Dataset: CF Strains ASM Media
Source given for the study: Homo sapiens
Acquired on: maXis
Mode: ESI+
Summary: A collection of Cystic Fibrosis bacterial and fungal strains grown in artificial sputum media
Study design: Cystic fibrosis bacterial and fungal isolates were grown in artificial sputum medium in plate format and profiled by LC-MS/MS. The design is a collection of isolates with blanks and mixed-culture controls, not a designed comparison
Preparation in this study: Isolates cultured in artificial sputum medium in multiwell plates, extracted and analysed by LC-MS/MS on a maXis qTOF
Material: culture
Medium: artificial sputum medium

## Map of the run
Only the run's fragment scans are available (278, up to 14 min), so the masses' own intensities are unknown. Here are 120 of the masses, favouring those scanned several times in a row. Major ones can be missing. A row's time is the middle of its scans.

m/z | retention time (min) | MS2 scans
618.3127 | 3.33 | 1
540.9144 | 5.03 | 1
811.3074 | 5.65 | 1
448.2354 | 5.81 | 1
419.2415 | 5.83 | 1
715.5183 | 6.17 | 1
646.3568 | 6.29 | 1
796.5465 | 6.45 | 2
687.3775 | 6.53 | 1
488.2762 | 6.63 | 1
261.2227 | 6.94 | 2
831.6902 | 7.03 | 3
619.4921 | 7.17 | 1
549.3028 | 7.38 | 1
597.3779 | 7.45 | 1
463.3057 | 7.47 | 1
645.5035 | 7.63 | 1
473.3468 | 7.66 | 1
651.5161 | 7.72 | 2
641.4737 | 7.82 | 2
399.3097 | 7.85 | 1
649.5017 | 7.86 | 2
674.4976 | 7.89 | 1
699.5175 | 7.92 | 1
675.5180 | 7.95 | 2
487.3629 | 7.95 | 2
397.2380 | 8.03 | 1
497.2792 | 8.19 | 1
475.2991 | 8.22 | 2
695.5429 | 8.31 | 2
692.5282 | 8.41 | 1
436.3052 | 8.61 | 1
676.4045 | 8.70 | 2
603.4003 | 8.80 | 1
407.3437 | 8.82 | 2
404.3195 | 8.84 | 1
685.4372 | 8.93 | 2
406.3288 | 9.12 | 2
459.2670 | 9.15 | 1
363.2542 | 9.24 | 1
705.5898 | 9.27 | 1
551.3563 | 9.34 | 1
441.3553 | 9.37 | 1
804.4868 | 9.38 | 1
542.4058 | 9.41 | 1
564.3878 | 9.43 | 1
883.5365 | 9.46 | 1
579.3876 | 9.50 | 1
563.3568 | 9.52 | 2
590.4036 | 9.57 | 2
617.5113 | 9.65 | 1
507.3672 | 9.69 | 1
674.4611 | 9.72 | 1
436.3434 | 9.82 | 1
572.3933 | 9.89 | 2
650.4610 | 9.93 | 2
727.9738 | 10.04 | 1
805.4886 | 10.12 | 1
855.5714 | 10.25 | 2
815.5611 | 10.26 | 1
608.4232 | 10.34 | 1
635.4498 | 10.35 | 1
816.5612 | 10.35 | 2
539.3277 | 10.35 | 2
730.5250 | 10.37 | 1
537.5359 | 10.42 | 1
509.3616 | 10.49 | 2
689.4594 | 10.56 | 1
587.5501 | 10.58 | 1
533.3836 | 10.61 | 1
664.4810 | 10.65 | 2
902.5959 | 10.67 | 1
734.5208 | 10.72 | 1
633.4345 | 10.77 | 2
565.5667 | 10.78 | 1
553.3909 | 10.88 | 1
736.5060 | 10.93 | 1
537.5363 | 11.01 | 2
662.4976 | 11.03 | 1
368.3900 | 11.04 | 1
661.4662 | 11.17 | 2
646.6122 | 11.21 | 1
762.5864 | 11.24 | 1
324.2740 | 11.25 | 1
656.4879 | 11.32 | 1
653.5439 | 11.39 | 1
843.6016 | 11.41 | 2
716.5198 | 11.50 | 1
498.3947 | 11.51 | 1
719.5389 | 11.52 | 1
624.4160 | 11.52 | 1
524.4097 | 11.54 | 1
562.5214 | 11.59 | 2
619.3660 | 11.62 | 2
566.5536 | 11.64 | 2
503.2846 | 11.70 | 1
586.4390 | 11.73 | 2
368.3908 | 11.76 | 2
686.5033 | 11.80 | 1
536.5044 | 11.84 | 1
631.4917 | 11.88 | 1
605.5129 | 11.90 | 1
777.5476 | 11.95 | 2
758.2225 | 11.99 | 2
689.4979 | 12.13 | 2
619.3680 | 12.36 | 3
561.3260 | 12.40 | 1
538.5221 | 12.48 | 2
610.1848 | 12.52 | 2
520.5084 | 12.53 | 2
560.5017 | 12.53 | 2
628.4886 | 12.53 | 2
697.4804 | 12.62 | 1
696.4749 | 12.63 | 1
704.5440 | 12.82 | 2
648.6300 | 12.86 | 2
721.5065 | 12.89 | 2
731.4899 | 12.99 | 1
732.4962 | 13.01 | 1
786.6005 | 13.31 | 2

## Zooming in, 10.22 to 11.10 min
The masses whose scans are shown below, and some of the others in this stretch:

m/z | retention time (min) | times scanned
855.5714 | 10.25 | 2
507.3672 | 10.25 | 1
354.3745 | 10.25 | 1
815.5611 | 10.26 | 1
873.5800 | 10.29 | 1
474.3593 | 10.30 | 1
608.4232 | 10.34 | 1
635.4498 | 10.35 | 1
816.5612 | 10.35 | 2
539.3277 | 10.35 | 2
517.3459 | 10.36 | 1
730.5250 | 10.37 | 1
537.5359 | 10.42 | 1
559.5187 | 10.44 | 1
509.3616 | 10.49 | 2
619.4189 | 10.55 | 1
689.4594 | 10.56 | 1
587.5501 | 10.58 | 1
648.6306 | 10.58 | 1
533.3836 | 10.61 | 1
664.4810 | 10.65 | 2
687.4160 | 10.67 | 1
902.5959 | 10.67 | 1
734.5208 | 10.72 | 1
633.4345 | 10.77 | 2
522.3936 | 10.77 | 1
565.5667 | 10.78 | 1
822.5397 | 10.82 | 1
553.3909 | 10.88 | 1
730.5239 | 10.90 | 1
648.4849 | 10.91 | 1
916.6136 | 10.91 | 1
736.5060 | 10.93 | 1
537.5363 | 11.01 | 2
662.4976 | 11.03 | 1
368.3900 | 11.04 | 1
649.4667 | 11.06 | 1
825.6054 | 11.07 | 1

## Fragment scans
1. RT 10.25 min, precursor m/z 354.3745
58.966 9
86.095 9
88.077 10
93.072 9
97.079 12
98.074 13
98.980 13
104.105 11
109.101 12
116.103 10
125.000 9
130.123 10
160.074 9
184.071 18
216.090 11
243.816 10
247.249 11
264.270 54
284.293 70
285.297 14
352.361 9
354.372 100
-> Likely amylamine-C18:0, CCCCCCCCCCCCCCCCCC(=O)NCCCCC or a close isomer (C23H47NO, [M+H]+).

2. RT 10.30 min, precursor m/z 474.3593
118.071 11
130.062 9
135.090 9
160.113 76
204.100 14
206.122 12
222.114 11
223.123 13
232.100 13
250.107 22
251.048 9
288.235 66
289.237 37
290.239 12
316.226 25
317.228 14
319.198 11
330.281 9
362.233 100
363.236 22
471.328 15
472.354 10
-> Tentative composition C29H48NO4+. Confidence 0.81. Likely class: Piperidines.
Peaks: 362.233 C21H32NO4+; 330.281 C22H36NO+; 316.226 C20H30NO2+; 289.237 C16H33O4+; 288.235 C19H30NO+; 250.107 C13H16NO4+; 222.114 C12H16NO3+; 160.113 C11H14N+

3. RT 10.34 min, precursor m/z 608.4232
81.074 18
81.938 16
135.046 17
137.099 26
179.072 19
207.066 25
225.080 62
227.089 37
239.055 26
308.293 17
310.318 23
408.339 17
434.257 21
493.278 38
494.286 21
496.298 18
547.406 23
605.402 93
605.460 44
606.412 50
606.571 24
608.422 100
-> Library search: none. No formula scored well.

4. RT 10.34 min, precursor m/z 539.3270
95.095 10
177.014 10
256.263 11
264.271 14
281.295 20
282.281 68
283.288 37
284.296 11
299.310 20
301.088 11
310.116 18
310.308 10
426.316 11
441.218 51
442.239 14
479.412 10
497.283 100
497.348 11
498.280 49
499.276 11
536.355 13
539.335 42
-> Tentative composition C31H49NaO4P+. This ion alone may not settle the call.

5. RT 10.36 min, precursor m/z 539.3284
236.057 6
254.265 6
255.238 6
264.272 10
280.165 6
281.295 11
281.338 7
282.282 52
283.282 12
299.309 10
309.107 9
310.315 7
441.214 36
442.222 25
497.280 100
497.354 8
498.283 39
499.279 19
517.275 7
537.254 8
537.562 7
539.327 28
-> Tentative composition C31H49NaO4P+. This ion alone may not settle the call. Confidence 0.69.
Peaks: 539.327 C31H49NaO4P+ (precursor); 497.280 C28H43NaO4P+ (loss of C3H6); 441.214 C24H35NaO4P+ (loss of C7H14)

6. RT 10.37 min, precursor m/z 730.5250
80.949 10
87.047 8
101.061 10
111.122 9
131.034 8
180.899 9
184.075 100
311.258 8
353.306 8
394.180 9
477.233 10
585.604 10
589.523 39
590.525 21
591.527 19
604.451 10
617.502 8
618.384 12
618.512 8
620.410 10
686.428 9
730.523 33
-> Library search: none. Tentative formulas, best first: C43H72NO8+, score 0.23. Small ions: 101.061 C5H9O2+.

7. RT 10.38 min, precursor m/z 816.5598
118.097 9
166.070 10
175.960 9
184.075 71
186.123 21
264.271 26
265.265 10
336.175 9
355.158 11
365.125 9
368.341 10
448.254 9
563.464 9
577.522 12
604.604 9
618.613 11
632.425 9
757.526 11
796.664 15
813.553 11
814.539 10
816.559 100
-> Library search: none. No formula scored well. Small ions: 118.097 C4H12N3O+.

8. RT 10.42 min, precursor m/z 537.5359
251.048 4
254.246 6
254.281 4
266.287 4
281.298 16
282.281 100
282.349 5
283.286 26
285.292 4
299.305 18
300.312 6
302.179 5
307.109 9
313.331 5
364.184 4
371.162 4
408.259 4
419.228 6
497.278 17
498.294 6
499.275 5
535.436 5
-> Tentative composition C34H69N2O2+. Confidence 0.63.
Peaks: 299.305 C18H39N2O+; 282.281 C18H36NO+
Ranked candidates for C34H68N2O2 [M+H]+: N-[2-(hexadecanoylamino)ethyl]hexadecanamide, CCCCCCCCCCCCCCCC(=O)NCCNC(=O)CCCCCCCCCCCCCCC (29%); 2-hexyl-N-[2-(2-hexyldecanoylamino)ethyl]decanamide, CCCCCCCCC(CCCCCC)C(=O)NCCNC(=O)C(CCCCCC)CCCCCCCC (3%); other (68%)

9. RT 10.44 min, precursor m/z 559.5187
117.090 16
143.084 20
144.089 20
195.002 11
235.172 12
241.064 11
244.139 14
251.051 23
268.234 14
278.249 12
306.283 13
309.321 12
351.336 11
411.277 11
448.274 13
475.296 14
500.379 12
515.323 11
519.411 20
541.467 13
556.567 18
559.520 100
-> Ion formula C34H68N2NaO2+; adduct and structure open. This ion alone may not settle the call.

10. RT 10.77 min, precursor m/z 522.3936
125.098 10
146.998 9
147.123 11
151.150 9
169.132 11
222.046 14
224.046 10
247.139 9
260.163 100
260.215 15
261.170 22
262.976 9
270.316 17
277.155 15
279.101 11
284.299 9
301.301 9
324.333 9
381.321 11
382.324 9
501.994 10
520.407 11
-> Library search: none. Tentative formulas, best first: C27H57NO6P+, score 0.36. Small ions: 147.123 C5H15N4O+.

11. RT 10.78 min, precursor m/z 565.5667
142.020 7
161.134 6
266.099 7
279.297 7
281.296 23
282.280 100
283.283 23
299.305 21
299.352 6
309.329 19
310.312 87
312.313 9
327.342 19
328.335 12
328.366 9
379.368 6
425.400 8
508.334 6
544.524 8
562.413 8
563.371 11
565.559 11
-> Tentative composition C36H73N2O2+. Confidence 0.65.
Peaks: 379.368 C24H47N2O+; 310.312 C20H40NO+; 309.329 C20H41N2+; 299.305 C18H39N2O+; 282.280 C18H36NO+; 281.296 C18H37N2+
Ranked candidates for C36H72N2O2 [M+H]+: N-[2-(hexadecanoylamino)ethyl]octadecanamide, CCCCCCCCCCCCCCCCCC(=O)NCCNC(=O)CCCCCCCCCCCCCCC (36%); N-[4-(hexadecanoylamino)butyl]hexadecanamide, CCCCCCCCCCCCCCCC(=O)NCCCCNC(=O)CCCCCCCCCCCCCCC (7%); other (57%)

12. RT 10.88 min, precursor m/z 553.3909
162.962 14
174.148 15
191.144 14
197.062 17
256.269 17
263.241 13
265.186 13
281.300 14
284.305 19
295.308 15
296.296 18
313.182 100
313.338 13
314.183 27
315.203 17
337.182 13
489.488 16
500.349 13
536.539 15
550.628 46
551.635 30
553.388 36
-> Tentative composition C33H54NaO5+. This scan alone may not settle the call. Some main peaks are unassigned, so the spectrum may be mixed.

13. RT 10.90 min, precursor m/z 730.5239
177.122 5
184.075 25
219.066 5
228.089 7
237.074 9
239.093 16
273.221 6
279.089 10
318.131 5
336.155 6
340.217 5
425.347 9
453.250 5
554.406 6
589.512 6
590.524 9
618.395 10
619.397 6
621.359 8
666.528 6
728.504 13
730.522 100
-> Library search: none. Tentative formulas, best first: C41H73NNaO8+, score 0.09.

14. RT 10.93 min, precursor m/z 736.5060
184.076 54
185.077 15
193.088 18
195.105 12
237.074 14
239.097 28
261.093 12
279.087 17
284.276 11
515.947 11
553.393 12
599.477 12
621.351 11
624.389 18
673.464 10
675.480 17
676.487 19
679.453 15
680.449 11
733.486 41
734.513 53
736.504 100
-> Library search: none. No formula scored well. Precursor loses C2H4O2 to 676.487.

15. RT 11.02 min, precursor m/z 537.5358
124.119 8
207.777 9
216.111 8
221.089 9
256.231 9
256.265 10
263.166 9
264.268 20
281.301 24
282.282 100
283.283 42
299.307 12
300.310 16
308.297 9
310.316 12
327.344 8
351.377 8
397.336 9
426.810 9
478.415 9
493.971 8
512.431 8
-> Tentative composition C34H69N2O2+. Some main peaks are unassigned, so the spectrum may be mixed.

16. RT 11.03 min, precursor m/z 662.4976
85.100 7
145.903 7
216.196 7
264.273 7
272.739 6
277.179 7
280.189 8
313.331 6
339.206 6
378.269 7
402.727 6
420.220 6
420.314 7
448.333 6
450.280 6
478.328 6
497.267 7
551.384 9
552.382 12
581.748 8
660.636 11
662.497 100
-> Tentative composition C37H69NNaO7+. This ion alone may not settle the call.

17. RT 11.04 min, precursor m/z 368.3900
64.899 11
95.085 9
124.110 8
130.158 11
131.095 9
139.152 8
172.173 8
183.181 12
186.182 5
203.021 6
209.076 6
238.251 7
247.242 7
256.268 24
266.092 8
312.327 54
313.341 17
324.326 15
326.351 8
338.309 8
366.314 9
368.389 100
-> Tentative composition C24H50NO+.

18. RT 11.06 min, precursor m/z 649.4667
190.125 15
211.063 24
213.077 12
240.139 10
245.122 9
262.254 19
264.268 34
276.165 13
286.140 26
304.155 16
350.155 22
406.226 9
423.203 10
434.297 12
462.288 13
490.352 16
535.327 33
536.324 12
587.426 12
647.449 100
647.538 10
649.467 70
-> Tentative composition C36H66NaO8+. This ion alone may not settle the call.

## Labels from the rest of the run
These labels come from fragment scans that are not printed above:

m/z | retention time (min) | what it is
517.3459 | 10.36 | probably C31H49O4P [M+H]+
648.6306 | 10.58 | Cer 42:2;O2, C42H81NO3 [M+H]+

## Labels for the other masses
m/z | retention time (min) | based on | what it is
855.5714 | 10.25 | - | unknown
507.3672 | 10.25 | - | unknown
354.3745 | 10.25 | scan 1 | likely amylamine-C18:0 or an isomer, C23H47NO [M+H]+
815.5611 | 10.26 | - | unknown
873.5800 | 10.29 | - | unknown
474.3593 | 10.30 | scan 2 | tentatively C29H48NO4+
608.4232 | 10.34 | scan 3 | unknown
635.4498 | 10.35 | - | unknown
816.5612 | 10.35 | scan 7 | unknown
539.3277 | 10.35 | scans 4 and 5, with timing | probably [M+Na]+ of the molecule that gives 517.3459 (C31H49O4P)
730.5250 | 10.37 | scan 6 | unknown
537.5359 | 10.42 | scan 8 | tentatively C34H69N2O2+
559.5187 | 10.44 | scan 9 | probably C34H68N2NaO2+
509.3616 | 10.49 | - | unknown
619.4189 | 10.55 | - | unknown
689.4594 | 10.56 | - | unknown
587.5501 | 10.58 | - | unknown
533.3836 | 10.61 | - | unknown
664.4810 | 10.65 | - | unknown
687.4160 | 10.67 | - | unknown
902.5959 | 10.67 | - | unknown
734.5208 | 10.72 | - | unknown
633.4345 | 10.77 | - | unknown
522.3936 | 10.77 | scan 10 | unknown
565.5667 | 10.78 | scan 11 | tentatively C36H73N2O2+
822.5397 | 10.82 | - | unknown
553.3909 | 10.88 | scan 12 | tentatively C33H54NaO5+ (the spectrum may be mixed)
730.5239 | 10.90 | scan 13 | unknown
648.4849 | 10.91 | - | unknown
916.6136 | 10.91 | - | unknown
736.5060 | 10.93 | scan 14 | unknown
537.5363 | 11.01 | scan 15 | tentatively C34H69N2O2+ (the spectrum may be mixed)
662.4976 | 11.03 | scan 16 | tentatively C37H69NNaO7+
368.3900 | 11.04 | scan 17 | tentatively C24H50NO+
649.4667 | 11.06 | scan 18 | tentatively C36H66NaO8+
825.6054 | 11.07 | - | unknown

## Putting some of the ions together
- At 10.36 min, 2 masses probably come from one molecule, C31H49O4P: 517.3459 [M+H]+ and 539.3277 [M+Na]+.